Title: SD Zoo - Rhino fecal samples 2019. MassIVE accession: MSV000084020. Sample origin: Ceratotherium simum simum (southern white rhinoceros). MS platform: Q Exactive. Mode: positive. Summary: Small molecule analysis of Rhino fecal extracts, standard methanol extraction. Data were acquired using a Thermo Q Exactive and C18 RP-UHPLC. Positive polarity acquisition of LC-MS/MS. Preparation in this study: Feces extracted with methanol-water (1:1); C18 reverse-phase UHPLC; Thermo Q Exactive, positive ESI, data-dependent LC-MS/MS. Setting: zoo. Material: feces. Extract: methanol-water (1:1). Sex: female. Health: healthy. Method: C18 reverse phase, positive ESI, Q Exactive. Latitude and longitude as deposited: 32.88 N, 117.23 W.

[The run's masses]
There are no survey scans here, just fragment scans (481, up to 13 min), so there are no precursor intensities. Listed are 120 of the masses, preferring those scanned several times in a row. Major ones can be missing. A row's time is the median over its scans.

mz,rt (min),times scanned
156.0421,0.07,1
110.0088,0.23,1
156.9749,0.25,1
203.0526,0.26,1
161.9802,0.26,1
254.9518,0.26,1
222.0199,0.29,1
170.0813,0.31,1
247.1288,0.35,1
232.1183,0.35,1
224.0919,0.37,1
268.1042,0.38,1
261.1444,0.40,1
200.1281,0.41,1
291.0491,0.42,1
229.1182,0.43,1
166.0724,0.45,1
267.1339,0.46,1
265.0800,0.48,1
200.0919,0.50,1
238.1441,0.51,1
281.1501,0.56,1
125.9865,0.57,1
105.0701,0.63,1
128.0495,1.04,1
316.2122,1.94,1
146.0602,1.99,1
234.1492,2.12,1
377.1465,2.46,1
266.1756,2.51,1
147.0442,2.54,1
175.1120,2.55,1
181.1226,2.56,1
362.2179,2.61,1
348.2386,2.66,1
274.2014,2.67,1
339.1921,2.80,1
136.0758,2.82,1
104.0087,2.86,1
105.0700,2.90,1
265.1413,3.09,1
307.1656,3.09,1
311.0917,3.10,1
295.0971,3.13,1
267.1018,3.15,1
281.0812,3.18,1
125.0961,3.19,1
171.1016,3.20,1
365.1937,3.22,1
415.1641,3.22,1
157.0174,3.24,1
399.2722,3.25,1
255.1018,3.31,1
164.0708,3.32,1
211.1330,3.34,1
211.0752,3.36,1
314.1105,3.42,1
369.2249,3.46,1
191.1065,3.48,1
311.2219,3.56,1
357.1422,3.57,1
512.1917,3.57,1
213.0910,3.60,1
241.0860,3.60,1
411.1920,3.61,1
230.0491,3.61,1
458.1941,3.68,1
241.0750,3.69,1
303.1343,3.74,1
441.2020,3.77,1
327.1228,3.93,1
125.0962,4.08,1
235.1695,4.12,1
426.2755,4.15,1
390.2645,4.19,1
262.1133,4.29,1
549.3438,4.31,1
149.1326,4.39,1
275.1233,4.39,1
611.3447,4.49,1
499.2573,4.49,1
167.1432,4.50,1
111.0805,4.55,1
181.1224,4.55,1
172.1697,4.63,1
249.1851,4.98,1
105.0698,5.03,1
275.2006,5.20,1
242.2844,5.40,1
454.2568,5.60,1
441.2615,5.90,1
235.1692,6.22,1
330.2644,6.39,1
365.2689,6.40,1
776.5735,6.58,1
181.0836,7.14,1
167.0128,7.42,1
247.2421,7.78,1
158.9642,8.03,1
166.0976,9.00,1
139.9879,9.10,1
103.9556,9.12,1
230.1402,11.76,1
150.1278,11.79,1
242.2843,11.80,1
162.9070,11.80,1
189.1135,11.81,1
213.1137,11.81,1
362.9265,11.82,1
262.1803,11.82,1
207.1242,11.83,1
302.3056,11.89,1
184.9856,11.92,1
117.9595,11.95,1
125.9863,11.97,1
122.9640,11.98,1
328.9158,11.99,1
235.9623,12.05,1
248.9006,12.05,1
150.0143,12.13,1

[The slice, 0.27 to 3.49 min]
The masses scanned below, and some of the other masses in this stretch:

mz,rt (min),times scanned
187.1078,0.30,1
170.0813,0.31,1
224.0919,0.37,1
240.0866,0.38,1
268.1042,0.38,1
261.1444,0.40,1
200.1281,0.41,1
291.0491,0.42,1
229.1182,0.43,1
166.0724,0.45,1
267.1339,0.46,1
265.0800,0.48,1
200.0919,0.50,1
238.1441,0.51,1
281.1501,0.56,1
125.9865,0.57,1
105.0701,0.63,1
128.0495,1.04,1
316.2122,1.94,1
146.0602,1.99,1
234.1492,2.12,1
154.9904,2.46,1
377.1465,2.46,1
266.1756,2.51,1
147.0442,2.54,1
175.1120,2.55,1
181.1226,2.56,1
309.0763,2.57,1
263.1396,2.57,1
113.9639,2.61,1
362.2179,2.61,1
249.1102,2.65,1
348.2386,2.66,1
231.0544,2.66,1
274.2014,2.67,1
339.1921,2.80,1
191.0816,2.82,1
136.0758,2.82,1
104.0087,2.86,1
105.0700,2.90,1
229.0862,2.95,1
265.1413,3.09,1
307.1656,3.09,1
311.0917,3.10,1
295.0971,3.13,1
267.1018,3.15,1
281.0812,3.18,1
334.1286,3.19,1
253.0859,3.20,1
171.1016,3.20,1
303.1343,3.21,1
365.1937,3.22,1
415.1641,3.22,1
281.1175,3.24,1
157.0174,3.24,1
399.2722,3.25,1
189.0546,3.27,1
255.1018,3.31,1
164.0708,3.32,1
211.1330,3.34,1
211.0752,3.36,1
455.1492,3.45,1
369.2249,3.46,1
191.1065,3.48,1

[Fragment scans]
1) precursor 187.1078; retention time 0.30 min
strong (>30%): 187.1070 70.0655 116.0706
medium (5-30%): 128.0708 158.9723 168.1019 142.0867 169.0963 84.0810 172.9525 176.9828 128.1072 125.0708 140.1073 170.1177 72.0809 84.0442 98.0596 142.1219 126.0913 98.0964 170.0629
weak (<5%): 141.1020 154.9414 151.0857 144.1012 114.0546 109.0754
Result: C8H15N2O3+; most likely C8H14N2O3 as [M+H]+. No structure assigned. (p = 0.71).
Structure candidates for C8H14N2O3 [M+H]+, most likely first:
27% Alanyl-proline, CC(N)C(=O)N1CCCC1C(=O)O
73% none of these
Peaks:
70.0655: C4H8N+
72.0809: C4H10N+
84.0442: C4H6NO+
84.0810: C5H10N+
98.0596: C5H8NO+
98.0964: C6H12N+
109.0754: C6H9N2+
114.0546: C5H8NO2+
116.0706: C5H10NO2+
125.0708: C6H9N2O+
126.0913: C7H12NO+
128.0708: C6H10NO2+
128.1072: C7H14NO+
141.1020: C7H13N2O+
142.0867: C7H12NO2+
144.1012: C7H14NO2+
187.1070: precursor

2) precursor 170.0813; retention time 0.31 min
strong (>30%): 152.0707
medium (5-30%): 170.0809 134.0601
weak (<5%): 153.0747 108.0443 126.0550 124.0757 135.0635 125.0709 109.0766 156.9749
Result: Appears at about the same time as scan 1, and together they fit one molecule, C8H14N2O3, as [M+H]+ there and [M+H-NH3]+ here. Without that clue: [M+H]+ of C8H11NO3, probably pyridoxine, Cc1ncc(CO)c(CO)c1O. (p = 0.80). Likely class: Pyridines and derivatives.
Structure candidates for C8H11NO3 [M+H]+, most likely first:
80% pyridoxine, Cc1ncc(CO)c(CO)c1O
20% none of these
Peaks:
134.0601: C8H8NO+
152.0707: C8H10NO2+
170.0809: precursor

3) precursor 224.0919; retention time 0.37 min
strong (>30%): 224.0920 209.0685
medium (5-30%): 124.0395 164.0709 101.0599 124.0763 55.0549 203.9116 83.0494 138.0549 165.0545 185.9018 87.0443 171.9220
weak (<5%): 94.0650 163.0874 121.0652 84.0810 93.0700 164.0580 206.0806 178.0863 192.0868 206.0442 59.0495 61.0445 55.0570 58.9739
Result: Ion formula C11H14NO4+; adduct and structure open. (p = 0.98).
Peaks:
55.0549: C4H7+
59.0495: C3H7O+
83.0494: C5H7O+
84.0810: C5H10N+
87.0443: C4H7O2+
93.0700: C7H9+
94.0650: C6H8N+
101.0599: C5H9O2+
121.0652: C8H9O+
124.0395: C6H6NO2+
124.0763: C7H10NO+
138.0549: C7H8NO2+
164.0709: C9H10NO2+
165.0545: C9H9O3+
178.0863: C10H12NO2+
206.0806: C11H12NO3+
209.0685: C10H11NO4+•
224.0920: precursor

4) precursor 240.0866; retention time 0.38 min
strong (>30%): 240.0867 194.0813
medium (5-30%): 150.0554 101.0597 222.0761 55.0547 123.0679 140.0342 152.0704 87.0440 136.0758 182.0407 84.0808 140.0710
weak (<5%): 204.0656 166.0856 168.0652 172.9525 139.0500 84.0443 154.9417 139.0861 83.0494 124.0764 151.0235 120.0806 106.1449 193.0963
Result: Ion formula C11H14NO5+; adduct and structure open. (p = 0.99).
Peaks:
55.0547: C4H7+
83.0494: C5H7O+
84.0443: C4H6NO+
84.0808: C5H10N+
87.0440: C4H7O2+
101.0597: C5H9O2+
120.0806: C8H10N+
123.0679: C7H9NO+•
124.0764: C7H10NO+
136.0758: C8H10NO+
140.0342: C6H6NO3+
140.0710: C7H10NO2+
150.0554: C8H8NO2+
152.0704: C8H10NO2+
166.0856: C9H12NO2+
168.0652: C8H10NO3+
194.0813: C10H12NO3+
204.0656: C11H10NO3+
222.0761: C11H12NO4+
240.0867: precursor

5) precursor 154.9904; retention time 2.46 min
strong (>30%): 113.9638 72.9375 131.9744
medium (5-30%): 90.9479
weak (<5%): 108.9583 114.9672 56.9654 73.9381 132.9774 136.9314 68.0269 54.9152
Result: Reads as inorganic or metal-containing ion. (p = 0.80)

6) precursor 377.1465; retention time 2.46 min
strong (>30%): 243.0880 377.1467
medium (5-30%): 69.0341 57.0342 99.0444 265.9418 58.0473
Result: [M+H]+ of C17H20N4O6, probably Riboflavin, Cc1cc2nc3c(=O)[nH]c(=O)nc-3n(CC(O)C(O)C(O)CO)c2cc1C. (p = 0.89). Likely class: Pteridines and derivatives.
Structure candidates for C17H20N4O6 [M+H]+, most likely first:
89% Riboflavin, Cc1cc2nc3c(=O)[nH]c(=O)nc-3n(CC(O)C(O)C(O)CO)c2cc1C
11% none of these
Peaks:
57.0342: C3H5O+
69.0341: C4H5O+
99.0444: C5H7O2+
243.0880: C12H11N4O2+ (piece *n1c2nc(=O)[nH]c(=O)c-2nc2cc(C)c(C)cc21)
377.1467: precursor

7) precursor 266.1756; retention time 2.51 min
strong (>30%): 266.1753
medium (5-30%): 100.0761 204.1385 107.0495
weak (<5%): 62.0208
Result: C15H24NO3+; most likely C15H23NO3 as [M+H]+. No structure assigned. (p = 0.89).
Peaks:
100.0761: C5H10NO+
107.0495: C7H7O+
204.1385: C13H18NO+
266.1753: precursor

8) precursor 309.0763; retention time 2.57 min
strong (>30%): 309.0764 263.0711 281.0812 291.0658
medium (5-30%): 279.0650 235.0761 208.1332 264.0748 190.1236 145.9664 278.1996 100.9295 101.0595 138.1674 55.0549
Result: C18H13O5+; most likely C18H12O5 as [M+H]+. No structure assigned. (p = 0.75).
Structure candidates for C18H12O5 [M+H]+, most likely first:
6% 4,9,11-trihydroxy-2-methyl-11H-benzo[b]fluorene-5,10-dione, Cc1cc(O)c2c(c1)C(O)C1=C2C(=O)c2cccc(O)c2C1=O
5% Lagumycin B, Cc1cc(O)c2c(c1)COC1=C2C(=O)c2cccc(O)c2C1=O
89% none of these
Peaks:
235.0761: C16H11O2+
263.0711: C17H11O3+
279.0650: C17H11O4+
281.0812: C17H13O4+
291.0658: C18H11O4+
309.0764: precursor

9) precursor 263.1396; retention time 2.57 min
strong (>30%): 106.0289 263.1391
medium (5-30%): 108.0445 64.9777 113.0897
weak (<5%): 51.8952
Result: C14H19N2O3+; most likely C14H18N2O3 as [M+H]+. No structure assigned. This scan alone may not settle the call. (p = 0.90).
Structure candidates for C14H18N2O3 [M+H]+, most likely first:
18% 3-[1-(pyridine-3-carbonyl)piperidin-3-yl]propanoic acid, O=C(O)CCC1CCCN(C(=O)c2cccnc2)C1
5% 3-[1-(pyridine-3-carbonyl)piperidin-4-yl]propanoic acid, O=C(O)CCC1CCN(C(=O)c2cccnc2)CC1
77% none of these
Peaks:
106.0289: C6H4NO+
108.0445: C6H6NO+
263.1391: precursor

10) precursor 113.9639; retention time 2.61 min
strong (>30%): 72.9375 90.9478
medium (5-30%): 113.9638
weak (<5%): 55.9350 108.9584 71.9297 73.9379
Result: Reads as inorganic or metal-containing ion. (p = 0.80)

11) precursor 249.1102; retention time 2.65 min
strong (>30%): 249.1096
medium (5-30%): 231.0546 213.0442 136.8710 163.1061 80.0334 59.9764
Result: Tentative composition C12H18NaO4+. This ion alone may not settle the call.

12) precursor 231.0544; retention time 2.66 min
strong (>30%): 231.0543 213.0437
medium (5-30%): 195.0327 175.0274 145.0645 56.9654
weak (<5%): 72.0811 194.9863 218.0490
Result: Reads as metal adduct ion. (p = 0.95)

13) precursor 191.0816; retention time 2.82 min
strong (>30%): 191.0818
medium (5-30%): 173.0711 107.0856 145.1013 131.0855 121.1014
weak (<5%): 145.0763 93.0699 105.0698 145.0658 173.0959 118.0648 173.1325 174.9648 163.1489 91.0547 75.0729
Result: Ion formula C10H11N2O2+; adduct and structure open. (p = 0.95).
Peaks:
91.0547: C7H7+
93.0699: C7H9+
105.0698: C8H9+
107.0856: C8H11+
118.0648: C8H8N+
145.0763: C9H9N2+
173.0711: C10H9N2O+
191.0818: precursor

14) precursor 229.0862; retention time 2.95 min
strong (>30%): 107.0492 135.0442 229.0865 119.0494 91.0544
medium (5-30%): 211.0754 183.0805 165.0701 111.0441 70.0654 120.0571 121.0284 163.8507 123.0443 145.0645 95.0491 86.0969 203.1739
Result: [M+H]+, C14H12O3, c1(C=Cc2cc(O)cc(O)c2)ccc(O)cc1, Resveratrol [level 2] Stereochemistry is not determined.
Peaks:
91.0544: C7H7+ benzyl/tropylium
107.0492: C7H7O+
119.0494: C8H7O+ (piece *C=Cc1ccc(O)cc1)
121.0284: C7H5O2+
135.0442: C8H7O2+ (piece *C=Cc1cc(O)cc(O)c1)
165.0701: C13H9+
183.0805: C13H11O+
211.0754: C14H11O2+
229.0865: precursor

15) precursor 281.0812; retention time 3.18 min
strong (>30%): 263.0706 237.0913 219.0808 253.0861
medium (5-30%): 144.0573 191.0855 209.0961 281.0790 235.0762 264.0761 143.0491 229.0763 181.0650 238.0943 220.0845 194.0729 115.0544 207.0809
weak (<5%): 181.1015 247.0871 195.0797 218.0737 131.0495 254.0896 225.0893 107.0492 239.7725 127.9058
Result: Ion formula C17H13O4+; adduct and structure open. (p = 1.00).
Peaks:
115.0544: C9H7+
143.0491: C10H7O+
144.0573: C10H8O+•
181.0650: C13H9O+
181.1015: C14H13+
191.0855: C15H11+
207.0809: C15H11O+
209.0961: C15H13O+
219.0808: C16H11O+
235.0762: C16H11O2+
237.0913: C16H13O2+
253.0861: C16H13O3+
263.0706: C17H11O3+
281.0790: precursor

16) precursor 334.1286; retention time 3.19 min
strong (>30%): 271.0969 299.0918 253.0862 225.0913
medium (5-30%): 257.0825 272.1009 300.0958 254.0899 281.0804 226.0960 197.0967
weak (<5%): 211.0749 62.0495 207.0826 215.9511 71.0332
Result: Ion formula C17H20NO6+; adduct and structure open. (p = 1.00).
Peaks:
197.0967: C14H13O+
211.0749: C14H11O2+
225.0913: C15H13O2+
253.0862: C16H13O3+
271.0969: C16H15O4+
281.0804: C17H13O4+
299.0918: C17H15O5+

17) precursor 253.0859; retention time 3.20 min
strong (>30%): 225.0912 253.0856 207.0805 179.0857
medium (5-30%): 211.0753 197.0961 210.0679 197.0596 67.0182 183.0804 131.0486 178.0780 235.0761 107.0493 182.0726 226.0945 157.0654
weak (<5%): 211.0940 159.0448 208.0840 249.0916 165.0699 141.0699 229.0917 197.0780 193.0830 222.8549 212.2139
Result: Ion formula C16H13O3+; adduct and structure open. (p = 1.00).
Peaks:
67.0182: C4H3O+
107.0493: C7H7O+
131.0486: C9H7O+
157.0654: C11H9O+
159.0448: C10H7O2+
179.0857: C14H11+
183.0804: C13H11O+
197.0596: C13H9O2+
197.0961: C14H13O+
207.0805: C15H11O+
210.0679: C14H10O2+•
211.0753: C14H11O2+
225.0912: C15H13O2+
235.0761: C16H11O2+
253.0856: precursor

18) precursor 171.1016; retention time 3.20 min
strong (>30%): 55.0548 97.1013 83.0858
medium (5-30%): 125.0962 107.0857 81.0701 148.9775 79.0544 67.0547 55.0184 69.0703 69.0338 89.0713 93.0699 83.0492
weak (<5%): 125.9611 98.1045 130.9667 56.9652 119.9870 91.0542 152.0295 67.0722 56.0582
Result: Ion formula C9H15O3+; adduct and structure open. (p = 1.00).
Peaks:
55.0184: C3H3O+
55.0548: C4H7+
67.0547: C5H7+
69.0338: C4H5O+
69.0703: C5H9+
79.0544: C6H7+
81.0701: C6H9+
83.0492: C5H7O+
83.0858: C6H11+
93.0699: C7H9+
97.1013: C7H13+
107.0857: C8H11+
125.0962: C8H13O+

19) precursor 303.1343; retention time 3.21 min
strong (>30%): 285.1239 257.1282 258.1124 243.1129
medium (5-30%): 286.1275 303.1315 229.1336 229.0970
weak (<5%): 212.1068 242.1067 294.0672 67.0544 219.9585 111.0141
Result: C16H19N2O4+; most likely C16H18N2O4 as [M+H]+. No structure assigned. (p = 0.94).
Structure candidates for C16H18N2O4 [M+H]+, most likely first:
38% C=CC1=C(C)C(=CC2=C(C)C(CCC(=O)O)C(=O)N2)NC1=O
35% C=CC1=C(C)C(=O)NC1=CC1=C(C)C(CCC(=O)O)C(=O)N1
27% none of these
Peaks:
229.0970: C13H13N2O2+
229.1336: C14H17N2O+
243.1129: C14H15N2O2+
257.1282: C15H17N2O2+
258.1124: C15H16NO3+
285.1239: C16H17N2O3+
303.1315: precursor

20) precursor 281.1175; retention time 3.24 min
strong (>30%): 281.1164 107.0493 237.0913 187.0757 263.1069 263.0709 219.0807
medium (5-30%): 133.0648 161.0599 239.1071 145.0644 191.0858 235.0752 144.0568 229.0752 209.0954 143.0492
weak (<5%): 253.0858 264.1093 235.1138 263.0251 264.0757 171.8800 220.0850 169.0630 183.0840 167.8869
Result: Ion formula C18H17O3+; adduct and structure open. (p = 1.00).
Peaks:
107.0493: C7H7O+
133.0648: C9H9O+
143.0492: C10H7O+
145.0644: C10H9O+
161.0599: C10H9O2+
187.0757: C12H11O2+
191.0858: C15H11+
209.0954: C15H13O+
219.0807: C16H11O+
235.0752: C16H11O2+
237.0913: C16H13O2+
239.1071: C16H15O2+
253.0858: C16H13O3+
263.1069: C18H15O2+
281.1164: precursor

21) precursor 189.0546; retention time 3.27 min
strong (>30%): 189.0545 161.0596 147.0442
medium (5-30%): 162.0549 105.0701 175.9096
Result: Ion formula C11H9O3+; adduct and structure open. (p = 1.00).
Peaks:
105.0701: C8H9+
147.0442: C9H7O2+
161.0596: C10H9O2+
189.0545: precursor

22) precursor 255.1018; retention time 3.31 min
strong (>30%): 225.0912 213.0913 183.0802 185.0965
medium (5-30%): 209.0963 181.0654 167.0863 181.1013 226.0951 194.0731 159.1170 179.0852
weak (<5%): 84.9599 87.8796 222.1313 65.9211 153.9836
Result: C16H15O3+; most likely C16H14O3 as [M+H]+. No structure assigned. (p = 0.92).
Peaks:
167.0863: C13H11+
179.0852: C14H11+
181.0654: C13H9O+
181.1013: C14H13+
183.0802: C13H11O+
185.0965: C13H13O+
209.0963: C15H13O+
213.0913: C14H13O2+
225.0912: C15H13O2+

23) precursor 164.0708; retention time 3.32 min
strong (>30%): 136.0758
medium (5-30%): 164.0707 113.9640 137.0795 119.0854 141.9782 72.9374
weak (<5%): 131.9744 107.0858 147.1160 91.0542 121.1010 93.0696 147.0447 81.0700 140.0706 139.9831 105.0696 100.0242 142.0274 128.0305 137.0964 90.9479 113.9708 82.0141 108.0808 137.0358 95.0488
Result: Ion formula C9H10NO2+; adduct and structure open. (p = 0.98).
Structure candidates for C9H11NO3 [M+H-H2O]+, most likely first:
15% Tyrosine, NC(Cc1ccc(O)cc1)C(=O)O
5% 2-(2-imino-6-oxocyclohexylidene)propanoic acid, CC(C(=O)O)=C1C(=N)CCCC1=O
4% CC(=O)c1c(CO)cnc(C)c1O
3% 3-Hydroxyphenylalanine, NC(Cc1cccc(O)c1)C(=O)O
73% none of these
Peaks:
91.0542: C7H7+
136.0758: C8H10NO+
164.0707: precursor

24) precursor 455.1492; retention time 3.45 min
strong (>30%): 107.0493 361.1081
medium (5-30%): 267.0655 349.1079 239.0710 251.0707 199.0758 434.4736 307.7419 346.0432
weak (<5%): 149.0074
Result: C28H23O6+; most likely C28H22O6 as [M+H]+. No structure assigned. (p = 0.99).
Structure candidates for C28H22O6 [M+H]+, most likely first:
36% Ampelopsin F, Oc1ccc(C2c3c(O)cc(O)cc3C3c4c(O)cc(O)cc4C2C3c2ccc(O)cc2)cc1
19% Oc1ccc(CC2=C(c3cc(O)cc(O)c3)C(c3ccc(O)cc3)c3c(O)cc(O)cc32)cc1
17% Pallidol, Oc1ccc(C2c3c(O)cc(O)cc3C3C(c4ccc(O)cc4)c4c(O)cc(O)cc4C23)cc1
5% Ampelopsin D, Oc1ccc(C=C2c3cc(O)cc(O)c3C(c3cc(O)cc(O)c3)C2c2ccc(O)cc2)cc1
3% Oc1ccc(C2c3cc(O)cc(O)c3C3C(c4ccc(O)cc4)c4cc(O)cc(O)c4C23)cc1
20% none of these
Peaks:
107.0493: C7H7O+
149.0074: C4H5O6+
199.0758: C13H11O2+
239.0710: C15H11O3+
251.0707: C16H11O3+
267.0655: C16H11O4+
349.1079: C21H17O5+
361.1081: C22H17O5+

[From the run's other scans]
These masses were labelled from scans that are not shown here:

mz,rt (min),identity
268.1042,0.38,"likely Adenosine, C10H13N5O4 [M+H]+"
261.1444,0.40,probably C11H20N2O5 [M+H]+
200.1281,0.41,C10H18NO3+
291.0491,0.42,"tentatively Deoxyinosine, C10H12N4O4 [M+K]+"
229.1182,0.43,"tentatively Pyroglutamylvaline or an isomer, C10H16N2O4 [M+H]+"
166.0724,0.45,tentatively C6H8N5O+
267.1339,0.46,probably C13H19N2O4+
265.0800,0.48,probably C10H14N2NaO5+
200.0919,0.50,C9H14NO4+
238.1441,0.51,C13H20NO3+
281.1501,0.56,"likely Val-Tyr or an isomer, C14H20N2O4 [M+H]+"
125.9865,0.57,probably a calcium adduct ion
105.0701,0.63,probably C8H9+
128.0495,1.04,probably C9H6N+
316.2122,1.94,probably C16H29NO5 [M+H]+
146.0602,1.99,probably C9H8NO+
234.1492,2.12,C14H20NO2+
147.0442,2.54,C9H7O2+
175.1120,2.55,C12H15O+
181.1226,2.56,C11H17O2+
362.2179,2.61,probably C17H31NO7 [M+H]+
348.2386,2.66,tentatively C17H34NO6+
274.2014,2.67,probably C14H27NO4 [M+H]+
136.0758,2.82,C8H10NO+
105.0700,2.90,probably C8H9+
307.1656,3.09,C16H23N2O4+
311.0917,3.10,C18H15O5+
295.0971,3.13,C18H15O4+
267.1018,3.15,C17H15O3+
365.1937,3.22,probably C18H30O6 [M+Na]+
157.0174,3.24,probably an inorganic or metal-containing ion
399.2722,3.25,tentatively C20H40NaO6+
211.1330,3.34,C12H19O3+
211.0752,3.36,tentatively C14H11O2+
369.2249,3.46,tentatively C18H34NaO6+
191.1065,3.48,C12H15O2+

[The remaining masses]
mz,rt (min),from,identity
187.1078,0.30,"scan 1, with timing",probably [M+NH4]+ of the molecule that gives 170.0813 (likely pyridoxine)
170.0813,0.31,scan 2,"likely pyridoxine, C8H11NO3 [M+H]+"
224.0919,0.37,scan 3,C11H14NO4+
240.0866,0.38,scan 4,C11H14NO5+
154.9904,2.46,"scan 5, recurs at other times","probably an inorganic or metal-containing ion (perhaps background, or a peak's tail)"
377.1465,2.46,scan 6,"likely Riboflavin, C17H20N4O6 [M+H]+"
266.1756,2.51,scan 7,probably C15H23NO3 [M+H]+
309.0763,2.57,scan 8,probably C18H12O5 [M+H]+
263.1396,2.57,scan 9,probably C14H18N2O3 [M+H]+
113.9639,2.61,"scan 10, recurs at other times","probably an inorganic or metal-containing ion (perhaps background, or a peak's tail)"
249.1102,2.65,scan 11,tentatively C12H18NaO4+
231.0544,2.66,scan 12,probably a metal adduct ion
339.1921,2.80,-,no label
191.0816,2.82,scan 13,C10H11N2O2+
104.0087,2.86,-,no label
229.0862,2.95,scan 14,"putatively Resveratrol, C14H12O3 [M+H]+"
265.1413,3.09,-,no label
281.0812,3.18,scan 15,C17H13O4+
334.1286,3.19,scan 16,C17H20NO6+
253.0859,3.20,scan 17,C16H13O3+
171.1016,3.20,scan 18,C9H15O3+
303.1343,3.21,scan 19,probably C16H18N2O4 [M+H]+
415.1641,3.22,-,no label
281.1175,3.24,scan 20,C18H17O3+
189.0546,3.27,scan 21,C11H9O3+
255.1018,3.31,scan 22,probably C16H14O3 [M+H]+
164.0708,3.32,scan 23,C9H10NO2+
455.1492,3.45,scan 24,probably C28H22O6 [M+H]+

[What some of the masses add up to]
- At 0.31 min, 2 masses probably come from one molecule, likely pyridoxine (C8H11NO3): 170.0813 [M+H]+ and 187.1078 [M+NH4]+.